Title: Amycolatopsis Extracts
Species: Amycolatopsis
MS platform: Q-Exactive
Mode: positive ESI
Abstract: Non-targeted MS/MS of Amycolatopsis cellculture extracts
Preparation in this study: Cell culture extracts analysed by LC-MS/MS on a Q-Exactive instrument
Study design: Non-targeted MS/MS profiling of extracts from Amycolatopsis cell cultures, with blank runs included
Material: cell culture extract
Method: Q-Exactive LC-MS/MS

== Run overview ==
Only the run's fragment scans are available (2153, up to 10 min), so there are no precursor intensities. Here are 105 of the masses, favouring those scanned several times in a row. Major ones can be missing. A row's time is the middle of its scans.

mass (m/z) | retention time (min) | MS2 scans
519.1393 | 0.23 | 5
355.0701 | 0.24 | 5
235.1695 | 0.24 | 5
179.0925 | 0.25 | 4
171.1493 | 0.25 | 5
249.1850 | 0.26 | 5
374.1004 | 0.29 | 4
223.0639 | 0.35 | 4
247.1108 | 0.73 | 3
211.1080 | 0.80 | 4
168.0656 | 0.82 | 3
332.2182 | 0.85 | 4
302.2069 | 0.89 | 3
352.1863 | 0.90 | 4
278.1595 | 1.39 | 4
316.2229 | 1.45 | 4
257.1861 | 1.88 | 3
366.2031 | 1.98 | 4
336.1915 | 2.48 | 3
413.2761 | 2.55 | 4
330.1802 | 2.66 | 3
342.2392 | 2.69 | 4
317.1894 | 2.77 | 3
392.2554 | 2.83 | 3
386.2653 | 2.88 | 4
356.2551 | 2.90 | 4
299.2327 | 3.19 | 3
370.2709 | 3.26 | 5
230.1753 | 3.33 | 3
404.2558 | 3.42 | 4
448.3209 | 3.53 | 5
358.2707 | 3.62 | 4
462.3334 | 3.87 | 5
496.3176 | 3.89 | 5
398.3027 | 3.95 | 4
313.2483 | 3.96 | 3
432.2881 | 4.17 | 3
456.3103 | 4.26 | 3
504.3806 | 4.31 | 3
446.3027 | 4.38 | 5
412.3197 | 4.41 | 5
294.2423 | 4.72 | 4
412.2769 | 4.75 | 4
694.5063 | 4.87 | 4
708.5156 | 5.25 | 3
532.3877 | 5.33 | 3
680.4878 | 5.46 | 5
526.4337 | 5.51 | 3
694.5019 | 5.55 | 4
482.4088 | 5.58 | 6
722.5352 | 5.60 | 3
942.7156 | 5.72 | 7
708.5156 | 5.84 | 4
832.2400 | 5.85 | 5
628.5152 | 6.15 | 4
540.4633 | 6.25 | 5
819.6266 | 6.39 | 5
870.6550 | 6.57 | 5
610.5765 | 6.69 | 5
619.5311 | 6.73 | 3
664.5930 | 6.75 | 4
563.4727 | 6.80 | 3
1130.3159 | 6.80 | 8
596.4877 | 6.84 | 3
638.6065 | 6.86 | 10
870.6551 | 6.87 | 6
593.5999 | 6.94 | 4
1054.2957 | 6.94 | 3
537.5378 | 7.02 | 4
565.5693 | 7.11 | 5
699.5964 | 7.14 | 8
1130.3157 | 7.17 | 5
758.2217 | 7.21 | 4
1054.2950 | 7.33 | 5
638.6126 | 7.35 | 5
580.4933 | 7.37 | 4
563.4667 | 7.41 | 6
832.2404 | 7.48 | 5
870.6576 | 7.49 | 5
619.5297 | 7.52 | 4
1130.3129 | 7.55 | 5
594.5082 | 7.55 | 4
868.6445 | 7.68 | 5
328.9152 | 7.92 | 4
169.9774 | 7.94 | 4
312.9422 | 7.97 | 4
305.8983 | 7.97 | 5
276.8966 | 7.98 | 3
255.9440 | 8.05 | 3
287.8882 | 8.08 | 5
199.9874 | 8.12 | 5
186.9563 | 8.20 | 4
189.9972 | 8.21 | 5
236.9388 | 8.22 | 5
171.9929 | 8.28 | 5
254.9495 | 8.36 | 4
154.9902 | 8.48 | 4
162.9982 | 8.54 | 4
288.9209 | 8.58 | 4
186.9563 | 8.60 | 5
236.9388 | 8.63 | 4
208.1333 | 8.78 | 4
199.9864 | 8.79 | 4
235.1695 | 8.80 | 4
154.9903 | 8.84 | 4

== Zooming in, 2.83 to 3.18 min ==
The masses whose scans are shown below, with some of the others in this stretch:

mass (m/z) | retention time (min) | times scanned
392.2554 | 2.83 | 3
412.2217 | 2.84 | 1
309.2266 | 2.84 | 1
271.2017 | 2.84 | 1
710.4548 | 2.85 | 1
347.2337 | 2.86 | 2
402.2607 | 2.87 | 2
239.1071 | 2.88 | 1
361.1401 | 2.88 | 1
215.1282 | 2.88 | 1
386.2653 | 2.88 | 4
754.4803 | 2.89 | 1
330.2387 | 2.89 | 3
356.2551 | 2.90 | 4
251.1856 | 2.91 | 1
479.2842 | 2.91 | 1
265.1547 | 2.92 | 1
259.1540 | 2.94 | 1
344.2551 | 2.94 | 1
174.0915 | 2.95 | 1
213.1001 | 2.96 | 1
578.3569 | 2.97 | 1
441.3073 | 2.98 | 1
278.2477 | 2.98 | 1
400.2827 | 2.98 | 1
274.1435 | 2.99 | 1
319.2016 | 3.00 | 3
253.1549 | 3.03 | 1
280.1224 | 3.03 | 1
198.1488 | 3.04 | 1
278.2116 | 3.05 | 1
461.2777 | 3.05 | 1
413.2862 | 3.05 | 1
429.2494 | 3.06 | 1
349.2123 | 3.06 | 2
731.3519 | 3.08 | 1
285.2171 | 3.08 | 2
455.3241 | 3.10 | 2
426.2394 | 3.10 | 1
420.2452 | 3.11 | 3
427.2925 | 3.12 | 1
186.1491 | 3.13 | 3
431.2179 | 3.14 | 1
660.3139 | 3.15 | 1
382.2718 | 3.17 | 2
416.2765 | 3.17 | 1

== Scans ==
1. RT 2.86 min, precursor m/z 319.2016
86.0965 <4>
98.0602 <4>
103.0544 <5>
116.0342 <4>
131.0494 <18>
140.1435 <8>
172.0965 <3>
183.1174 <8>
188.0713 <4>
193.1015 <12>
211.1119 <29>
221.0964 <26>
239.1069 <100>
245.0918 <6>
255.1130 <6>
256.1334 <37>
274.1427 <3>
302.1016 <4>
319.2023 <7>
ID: Tentative composition C18H27N2O3+. Much of the strong signal is not assigned to this ion.

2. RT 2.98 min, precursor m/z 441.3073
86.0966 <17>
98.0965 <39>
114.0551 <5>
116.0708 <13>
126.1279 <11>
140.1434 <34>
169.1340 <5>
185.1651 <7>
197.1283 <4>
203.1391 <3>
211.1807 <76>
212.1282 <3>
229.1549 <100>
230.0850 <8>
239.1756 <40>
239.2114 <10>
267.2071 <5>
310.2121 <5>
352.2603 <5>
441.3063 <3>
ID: Ion C22H41N4O5+, likely [M+H]+ of C22H40N4O5; structure open.
Peak formulas, by exact mass:
  86.0966 = C5H12N+
  98.0965 = C6H12N+
  114.0551 = C5H8NO2+
  116.0708 = C5H10NO2+
  126.1279 = C8H16N+
  140.1434 = C9H18N+
  169.1340 = C9H17N2O+
  185.1651 = C10H21N2O+
  197.1283 = C10H17N2O2+
  211.1807 = C12H23N2O+
  229.1549 = C11H21N2O3+
  239.1756 = C13H23N2O2+
  239.2114 = C14H27N2O+
  267.2071 = C15H27N2O2+
  310.2121 = C16H28N3O3+
  352.2603 = C19H34N3O3+ (loss of C3H7NO2)
  441.3063 = precursor

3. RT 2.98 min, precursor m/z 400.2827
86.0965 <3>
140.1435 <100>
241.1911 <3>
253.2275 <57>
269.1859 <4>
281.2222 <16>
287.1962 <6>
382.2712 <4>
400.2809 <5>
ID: Fragments with one fitting formula: 140.1435 C9H18N+. Tentative formulas, best first: C20H38N3O5+ 0.49. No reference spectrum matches.

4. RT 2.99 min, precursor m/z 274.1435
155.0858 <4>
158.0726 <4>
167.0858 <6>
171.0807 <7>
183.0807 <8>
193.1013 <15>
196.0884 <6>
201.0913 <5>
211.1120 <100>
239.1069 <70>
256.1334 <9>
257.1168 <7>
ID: Composition C16H20NO3+; not identified further.
Peak formulas, by exact mass:
  155.0858 = C12H11+
  167.0858 = C13H11+
  171.0807 = C12H11O+
  183.0807 = C13H11O+ (loss of C3H9NO2)
  193.1013 = C15H13+
  201.0913 = C13H13O2+ (loss of C3H7NO)
  211.1120 = C15H15O+ (loss of CH5NO2)
  239.1069 = C16H15O2+ (loss of H2O + NH3)
  256.1334 = C16H18NO2+ (loss of H2O)
  257.1168 = C16H17O3+ (loss of NH3)

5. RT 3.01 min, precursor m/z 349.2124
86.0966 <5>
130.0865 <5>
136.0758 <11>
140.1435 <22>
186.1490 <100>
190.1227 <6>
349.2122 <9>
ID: Tentative composition C19H29N2O4+.
Peak formulas, by exact mass:
  86.0966 = C5H12N+
  130.0865 = C6H12NO2+
  136.0758 = C8H10NO+
  140.1435 = C9H18N+
  186.1490 = C10H20NO2+
  190.1227 = C12H16NO+
  349.2122 = precursor

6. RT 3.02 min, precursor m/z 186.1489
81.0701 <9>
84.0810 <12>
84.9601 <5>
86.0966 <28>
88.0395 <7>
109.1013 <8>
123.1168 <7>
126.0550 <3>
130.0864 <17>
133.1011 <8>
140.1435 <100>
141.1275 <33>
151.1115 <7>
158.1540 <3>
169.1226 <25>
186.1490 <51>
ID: Composition C10H20NO2+; not identified further. Likely class: Carboxylic acids and derivatives.
Peak formulas, by exact mass:
  81.0701 = C6H9+
  84.0810 = C5H10N+
  86.0966 = C5H12N+
  88.0395 = C3H6NO2+ (loss of C7H14)
  109.1013 = C8H13+ (loss of C2H7NO2)
  123.1168 = C9H15+ (loss of CH5NO2)
  130.0864 = C6H12NO2+ (loss of C4H8)
  133.1011 = C10H13+ (loss of 2 H2O + NH3)
  140.1435 = C9H18N+ (loss of CH2O2)
  141.1275 = C9H17O+ (loss of CH3NO)
  151.1115 = C10H15O+ (loss of H2O + NH3)
  169.1226 = C10H17O2+ (loss of NH3)
  186.1490 = precursor

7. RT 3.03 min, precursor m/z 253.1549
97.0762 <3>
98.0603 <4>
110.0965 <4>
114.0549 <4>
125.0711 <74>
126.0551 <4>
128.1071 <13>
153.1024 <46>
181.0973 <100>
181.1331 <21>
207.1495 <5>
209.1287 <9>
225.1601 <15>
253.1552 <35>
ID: Composition C13H21N2O3+; not identified further. Likely class: Carboxylic acids and derivatives.
Peak formulas, by exact mass:
  114.0549 = C5H8NO2+
  125.0711 = C6H9N2O+
  126.0551 = C6H8NO2+
  128.1071 = C7H14NO+
  153.1024 = C8H13N2O+
  181.0973 = C9H13N2O2+ (loss of C4H8O)
  181.1331 = C10H17N2O+ (loss of C3H4O2)
  207.1495 = C12H19N2O+ (loss of CH2O2)
  209.1287 = C11H17N2O2+ (loss of C2H4O)
  225.1601 = C12H21N2O2+ (loss of CO)
  253.1552 = precursor

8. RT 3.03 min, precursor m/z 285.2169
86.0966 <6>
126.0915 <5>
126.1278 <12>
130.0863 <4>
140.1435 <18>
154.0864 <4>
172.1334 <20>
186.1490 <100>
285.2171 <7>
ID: Ion C15H29N2O3+, likely [M+H]+ of C15H28N2O3; structure open. Likely class: Carboxylic acids and derivatives.
Peak formulas, by exact mass:
  86.0966 = C5H12N+
  126.0915 = C7H12NO+
  126.1278 = C8H16N+
  140.1435 = C9H18N+
  154.0864 = C8H12NO2+
  172.1334 = C9H18NO2+
  186.1490 = C10H20NO2+ (loss of C5H9NO)
  285.2171 = precursor

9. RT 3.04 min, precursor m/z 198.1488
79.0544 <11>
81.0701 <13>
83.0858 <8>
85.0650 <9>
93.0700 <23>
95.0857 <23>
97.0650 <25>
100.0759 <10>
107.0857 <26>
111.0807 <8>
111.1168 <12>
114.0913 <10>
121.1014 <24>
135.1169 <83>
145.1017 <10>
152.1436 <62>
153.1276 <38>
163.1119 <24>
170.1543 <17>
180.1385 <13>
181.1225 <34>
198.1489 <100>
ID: Composition C11H20NO2+; not identified further.
Possible structures for C11H19NO2 [M+H]+ (probability):
  azacyclododecane-2,12-dione, O=C1CCCCCCCCCC(=O)N1, p=11%
  other, p=89%
Peak formulas, by exact mass:
  79.0544 = C6H7+
  81.0701 = C6H9+
  83.0858 = C6H11+
  85.0650 = C5H9O+
  93.0700 = C7H9+
  95.0857 = C7H11+
  97.0650 = C6H9O+
  100.0759 = C5H10NO+ (loss of C6H10O)
  107.0857 = C8H11+ (loss of C3H9NO2)
  111.0807 = C7H11O+ (loss of C4H9NO)
  111.1168 = C8H15+ (loss of C3H5NO2)
  114.0913 = C6H12NO+ (loss of C5H8O)
  121.1014 = C9H13+ (loss of C2H7NO2)
  135.1169 = C10H15+ (loss of CH5NO2)
  145.1017 = C11H13+ (loss of 2 H2O + NH3)
  152.1436 = C10H18N+ (loss of CH2O2)
  153.1276 = C10H17O+ (loss of CH3NO)
  163.1119 = C11H15O+ (loss of H2O + NH3)
  170.1543 = C10H20NO+ (loss of CO)
  180.1385 = C11H18NO+ (loss of H2O)
  181.1225 = C11H17O2+ (loss of NH3)
  198.1489 = precursor

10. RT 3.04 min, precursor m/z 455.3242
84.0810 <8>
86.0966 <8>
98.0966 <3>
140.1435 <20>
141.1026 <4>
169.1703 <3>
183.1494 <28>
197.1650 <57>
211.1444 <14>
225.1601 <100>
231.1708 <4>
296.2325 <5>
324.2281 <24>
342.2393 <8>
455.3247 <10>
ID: Ion C23H43N4O5+, likely [M+H]+ of C23H42N4O5; structure open.
Peak formulas, by exact mass:
  84.0810 = C5H10N+
  86.0966 = C5H12N+
  140.1435 = C9H18N+
  183.1494 = C10H19N2O+
  197.1650 = C11H21N2O+
  211.1444 = C11H19N2O2+
  225.1601 = C12H21N2O2+
  296.2325 = C16H30N3O2+
  324.2281 = C17H30N3O3+
  342.2393 = C17H32N3O4+
  455.3247 = precursor

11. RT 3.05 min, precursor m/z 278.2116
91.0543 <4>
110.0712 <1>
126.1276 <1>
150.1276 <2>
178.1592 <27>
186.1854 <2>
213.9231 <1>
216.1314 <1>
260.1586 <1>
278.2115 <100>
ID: Composition C17H28NO2+; not identified further.
Peak formulas, by exact mass:
  91.0543 = C7H7+
  150.1276 = C10H16N+
  178.1592 = C12H20N+
  186.1854 = C11H24NO+ (loss of C6H4O)
  278.2115 = precursor

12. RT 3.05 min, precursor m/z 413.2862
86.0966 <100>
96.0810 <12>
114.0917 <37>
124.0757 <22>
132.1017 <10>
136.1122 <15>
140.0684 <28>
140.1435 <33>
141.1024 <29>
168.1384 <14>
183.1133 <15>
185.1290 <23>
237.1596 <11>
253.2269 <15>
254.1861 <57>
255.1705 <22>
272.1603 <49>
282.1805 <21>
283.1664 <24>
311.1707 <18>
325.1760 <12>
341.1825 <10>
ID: Fragments with one fitting formula: 141.1024 C7H13N2O+, 140.1435 C9H18N+, 136.1122 C9H14N+, 114.0917 C6H12NO+, 96.0810 C6H10N+, 86.0966 C5H12N+. Often a marker: 86.0966 (leucine or isoleucine immonium); isomers are possible. No formula scored well. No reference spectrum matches.

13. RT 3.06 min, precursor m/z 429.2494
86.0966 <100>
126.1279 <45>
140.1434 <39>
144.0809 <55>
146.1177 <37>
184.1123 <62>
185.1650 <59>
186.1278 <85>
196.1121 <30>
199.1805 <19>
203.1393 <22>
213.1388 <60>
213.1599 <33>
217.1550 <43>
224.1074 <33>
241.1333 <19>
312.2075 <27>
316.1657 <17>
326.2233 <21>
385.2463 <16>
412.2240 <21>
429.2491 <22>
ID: Tentative composition C23H33N4O4+.
Peak formulas, by exact mass:
  86.0966 = C5H12N+
  126.1279 = C8H16N+
  140.1434 = C9H18N+
  144.0809 = C10H10N+
  146.1177 = C7H16NO2+
  184.1123 = C13H14N+
  185.1650 = C10H21N2O+
  186.1278 = C13H16N+
  196.1121 = C14H14N+
  199.1805 = C11H23N2O+
  203.1393 = C9H19N2O3+
  213.1388 = C14H17N2+
  213.1599 = C11H21N2O2+
  217.1550 = C10H21N2O3+
  224.1074 = C15H14NO+
  241.1333 = C15H17N2O+
  312.2075 = C19H26N3O+
  316.1657 = C17H22N3O3+
  326.2233 = C20H28N3O+
  412.2240 = C23H30N3O4+ (loss of NH3)
  429.2491 = precursor

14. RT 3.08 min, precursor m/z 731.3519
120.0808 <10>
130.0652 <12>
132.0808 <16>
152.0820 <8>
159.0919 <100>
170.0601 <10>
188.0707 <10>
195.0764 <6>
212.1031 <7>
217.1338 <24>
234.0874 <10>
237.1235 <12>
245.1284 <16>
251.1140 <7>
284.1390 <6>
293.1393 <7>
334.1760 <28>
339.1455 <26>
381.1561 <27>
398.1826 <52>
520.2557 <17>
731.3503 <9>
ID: Tentative composition C37H47N8O8+.
Peak formulas, by exact mass:
  120.0808 = C8H10N+
  130.0652 = C9H8N+
  132.0808 = C9H10N+
  152.0820 = C7H10N3O+
  159.0919 = C10H11N2+
  170.0601 = C11H8NO+
  188.0707 = C11H10NO2+
  195.0764 = C9H11N2O3+
  212.1031 = C9H14N3O3+
  217.1338 = C13H17N2O+
  234.0874 = C11H12N3O3+
  237.1235 = C12H17N2O3+
  245.1284 = C14H17N2O2+
  284.1390 = C16H18N3O2+
  520.2557 = C28H34N5O5+
  731.3503 = precursor

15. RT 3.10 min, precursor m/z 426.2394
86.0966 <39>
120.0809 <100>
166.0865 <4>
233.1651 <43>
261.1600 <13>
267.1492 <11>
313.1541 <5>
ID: Ion C24H32N3O4+, likely [M+H]+ of C24H31N3O4; structure open. Likely class: Polypeptides.
Possible structures for C24H31N3O4 [M+H]+ (probability):
  Phe-Leu-Phe, CC(C)CC(NC(=O)C(N)Cc1ccccc1)C(=O)NC(Cc1ccccc1)C(=O)O, p=25%
  Leu-Phe-Phe, CC(C)CC(N)C(=O)NC(Cc1ccccc1)C(=O)NC(Cc1ccccc1)C(=O)O, p=14%
  Phe-Phe-Leu, CC(C)CC(NC(=O)C(Cc1ccccc1)NC(=O)C(N)Cc1ccccc1)C(=O)O, p=4%
  Phe-Ile-Phe, CCC(C)C(NC(=O)C(N)Cc1ccccc1)C(=O)NC(Cc1ccccc1)C(=O)O, p=3%
  other, p=54%
Peak formulas, by exact mass:
  86.0966 = C5H12N+
  120.0809 = C8H10N+
  166.0865 = C9H12NO2+
  233.1651 = C14H21N2O+
  261.1600 = C15H21N2O2+
  267.1492 = C17H19N2O+
  313.1541 = C18H21N2O3+

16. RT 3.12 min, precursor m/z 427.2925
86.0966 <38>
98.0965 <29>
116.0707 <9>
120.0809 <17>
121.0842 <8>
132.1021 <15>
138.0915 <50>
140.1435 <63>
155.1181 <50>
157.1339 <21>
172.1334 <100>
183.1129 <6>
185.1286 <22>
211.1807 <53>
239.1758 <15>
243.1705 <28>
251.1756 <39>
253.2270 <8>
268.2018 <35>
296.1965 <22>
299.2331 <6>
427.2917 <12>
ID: Ion C21H39N4O5+, likely [M+H]+ of C21H38N4O5; structure open.
Peak formulas, by exact mass:
  86.0966 = C5H12N+
  98.0965 = C6H12N+
  116.0707 = C5H10NO2+
  120.0809 = C8H10N+
  132.1021 = C6H14NO2+
  138.0915 = C8H12NO+
  140.1435 = C9H18N+
  155.1181 = C8H15N2O+
  157.1339 = C8H17N2O+
  172.1334 = C9H18NO2+
  183.1129 = C9H15N2O2+
  185.1286 = C9H17N2O2+
  211.1807 = C12H23N2O+
  239.1758 = C13H23N2O2+
  243.1705 = C12H23N2O3+
  251.1756 = C14H23N2O2+
  253.2270 = C15H29N2O+
  268.2018 = C14H26N3O2+
  296.1965 = C15H26N3O3+
  299.2331 = C16H31N2O3+
  427.2917 = precursor

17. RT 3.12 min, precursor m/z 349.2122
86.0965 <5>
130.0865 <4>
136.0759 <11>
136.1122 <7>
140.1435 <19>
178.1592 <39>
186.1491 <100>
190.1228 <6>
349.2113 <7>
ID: Tentative composition C19H29N2O4+.
Peak formulas, by exact mass:
  86.0965 = C5H12N+
  130.0865 = C6H12NO2+
  136.0759 = C8H10NO+
  136.1122 = C9H14N+
  140.1435 = C9H18N+
  178.1592 = C12H20N+
  186.1491 = C10H20NO2+
  190.1228 = C12H16NO+
  349.2113 = precursor

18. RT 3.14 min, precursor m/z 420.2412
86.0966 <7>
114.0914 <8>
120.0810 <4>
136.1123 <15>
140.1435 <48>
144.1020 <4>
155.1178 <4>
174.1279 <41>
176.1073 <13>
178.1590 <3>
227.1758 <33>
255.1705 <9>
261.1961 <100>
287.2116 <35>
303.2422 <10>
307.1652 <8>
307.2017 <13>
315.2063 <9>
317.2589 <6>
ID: Fragments with one fitting formula: 174.1279 C12H16N+, 140.1435 C9H18N+, 136.1123 C9H14N+, 114.0914 C6H12NO+, 86.0966 C5H12N+. No formula scored well. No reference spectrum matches.

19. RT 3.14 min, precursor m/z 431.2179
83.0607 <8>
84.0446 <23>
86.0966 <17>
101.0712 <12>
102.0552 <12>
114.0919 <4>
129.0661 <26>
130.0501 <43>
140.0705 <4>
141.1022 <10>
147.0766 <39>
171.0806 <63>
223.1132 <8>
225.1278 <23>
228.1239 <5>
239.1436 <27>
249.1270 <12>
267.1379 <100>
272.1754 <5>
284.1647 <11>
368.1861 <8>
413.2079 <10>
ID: Ion C23H31N2O6+, likely [M+H]+ of C23H30N2O6; structure open. Likely class: Carboxylic acids and derivatives.
Peak formulas, by exact mass:
  83.0607 = C4H7N2+
  84.0446 = C4H6NO+
  86.0966 = C5H12N+
  101.0712 = C4H9N2O+
  102.0552 = C4H8NO2+
  129.0661 = C5H9N2O2+
  130.0501 = C5H8NO3+
  140.0705 = C7H10NO2+
  141.1022 = C7H13N2O+
  147.0766 = C5H11N2O3+
  171.0806 = C12H11O+
  225.1278 = C16H17O+
  228.1239 = C11H18NO4+
  239.1436 = C17H19O+
  249.1270 = C18H17O+
  267.1379 = C18H19O2+
  284.1647 = C18H22NO2+
  368.1861 = C22H26NO4+ (loss of CH5NO2)
  413.2079 = C23H29N2O5+ (loss of H2O)

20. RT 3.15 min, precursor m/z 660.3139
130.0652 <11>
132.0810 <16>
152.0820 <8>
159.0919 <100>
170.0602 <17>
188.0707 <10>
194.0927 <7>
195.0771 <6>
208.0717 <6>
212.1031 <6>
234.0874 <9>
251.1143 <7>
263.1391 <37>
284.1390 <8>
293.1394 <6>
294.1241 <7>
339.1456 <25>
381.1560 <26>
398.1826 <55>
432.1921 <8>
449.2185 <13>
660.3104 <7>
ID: Tentative composition C34H42N7O7+.
Peak formulas, by exact mass:
  130.0652 = C9H8N+
  132.0810 = C9H10N+
  152.0820 = C7H10N3O+
  159.0919 = C10H11N2+
  170.0602 = C11H8NO+
  188.0707 = C11H10NO2+
  194.0927 = C9H12N3O2+
  195.0771 = C9H11N2O3+
  208.0717 = C9H10N3O3+
  212.1031 = C9H14N3O3+
  234.0874 = C11H12N3O3+
  251.1143 = C11H15N4O3+
  263.1391 = C14H19N2O3+
  284.1390 = C16H18N3O2+
  294.1241 = C17H16N3O2+
  381.1560 = C20H21N4O4+
  398.1826 = C20H24N5O4+
  432.1921 = C25H26N3O4+
  449.2185 = C25H29N4O4+
  660.3104 = precursor

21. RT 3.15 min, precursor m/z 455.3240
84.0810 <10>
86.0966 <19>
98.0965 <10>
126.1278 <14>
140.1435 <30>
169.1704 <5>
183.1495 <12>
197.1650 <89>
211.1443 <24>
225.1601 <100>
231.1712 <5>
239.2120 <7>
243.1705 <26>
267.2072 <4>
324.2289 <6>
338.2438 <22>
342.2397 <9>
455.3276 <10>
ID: Ion C23H43N4O5+, likely [M+H]+ of C23H42N4O5; structure open.
Peak formulas, by exact mass:
  84.0810 = C5H10N+
  86.0966 = C5H12N+
  98.0965 = C6H12N+
  126.1278 = C8H16N+
  140.1435 = C9H18N+
  169.1704 = C10H21N2+
  183.1495 = C10H19N2O+
  197.1650 = C11H21N2O+
  211.1443 = C11H19N2O2+
  225.1601 = C12H21N2O2+
  231.1712 = C11H23N2O3+
  239.2120 = C14H27N2O+
  243.1705 = C12H23N2O3+
  324.2289 = C17H30N3O3+
  338.2438 = C18H32N3O3+
  342.2397 = C17H32N3O4+
  455.3276 = precursor

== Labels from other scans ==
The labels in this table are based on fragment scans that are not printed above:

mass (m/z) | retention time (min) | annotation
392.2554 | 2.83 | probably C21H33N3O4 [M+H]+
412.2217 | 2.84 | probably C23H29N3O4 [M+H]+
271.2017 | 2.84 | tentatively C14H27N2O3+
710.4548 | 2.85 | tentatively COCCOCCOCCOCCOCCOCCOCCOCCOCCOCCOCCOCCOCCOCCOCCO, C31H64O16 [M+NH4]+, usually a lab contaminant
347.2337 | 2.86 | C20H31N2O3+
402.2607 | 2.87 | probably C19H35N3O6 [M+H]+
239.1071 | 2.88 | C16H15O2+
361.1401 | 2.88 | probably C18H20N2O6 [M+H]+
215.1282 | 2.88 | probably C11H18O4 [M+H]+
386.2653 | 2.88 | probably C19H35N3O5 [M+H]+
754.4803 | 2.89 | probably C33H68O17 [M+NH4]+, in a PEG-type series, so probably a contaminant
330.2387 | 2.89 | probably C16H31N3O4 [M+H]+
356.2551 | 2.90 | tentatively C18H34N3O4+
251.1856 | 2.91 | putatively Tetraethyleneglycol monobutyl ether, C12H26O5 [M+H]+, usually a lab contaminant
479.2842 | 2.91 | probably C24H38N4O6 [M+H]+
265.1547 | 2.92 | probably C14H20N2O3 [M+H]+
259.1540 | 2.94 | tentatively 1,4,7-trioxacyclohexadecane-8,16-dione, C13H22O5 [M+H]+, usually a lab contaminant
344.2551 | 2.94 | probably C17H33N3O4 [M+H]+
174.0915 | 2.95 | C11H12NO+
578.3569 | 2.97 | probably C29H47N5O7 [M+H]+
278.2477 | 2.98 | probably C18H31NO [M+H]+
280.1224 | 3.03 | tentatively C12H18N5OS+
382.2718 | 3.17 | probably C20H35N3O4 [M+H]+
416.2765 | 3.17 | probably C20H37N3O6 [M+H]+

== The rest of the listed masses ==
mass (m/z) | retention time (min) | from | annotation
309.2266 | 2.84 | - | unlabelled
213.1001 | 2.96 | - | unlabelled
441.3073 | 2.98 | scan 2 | probably C22H40N4O5 [M+H]+
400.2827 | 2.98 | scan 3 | unlabelled
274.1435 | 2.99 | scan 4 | C16H20NO3+
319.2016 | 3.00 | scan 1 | tentatively C18H27N2O3+ (the spectrum may be mixed)
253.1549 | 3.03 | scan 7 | C13H21N2O3+
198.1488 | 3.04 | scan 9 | C11H20NO2+
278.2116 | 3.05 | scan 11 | C17H28NO2+
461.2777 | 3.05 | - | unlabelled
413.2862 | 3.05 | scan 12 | unlabelled
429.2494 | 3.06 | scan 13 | tentatively C23H33N4O4+
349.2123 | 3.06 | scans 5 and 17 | tentatively C19H29N2O4+
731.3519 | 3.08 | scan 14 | tentatively C37H47N8O8+
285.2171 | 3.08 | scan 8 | probably C15H28N2O3 [M+H]+
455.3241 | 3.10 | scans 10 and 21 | probably C23H42N4O5 [M+H]+
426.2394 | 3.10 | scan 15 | probably C24H31N3O4 [M+H]+
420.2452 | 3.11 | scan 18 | unlabelled
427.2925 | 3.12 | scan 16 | probably C21H38N4O5 [M+H]+
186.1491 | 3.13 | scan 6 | C10H20NO2+
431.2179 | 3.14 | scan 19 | probably C23H30N2O6 [M+H]+
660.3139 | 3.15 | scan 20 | tentatively C34H42N7O7+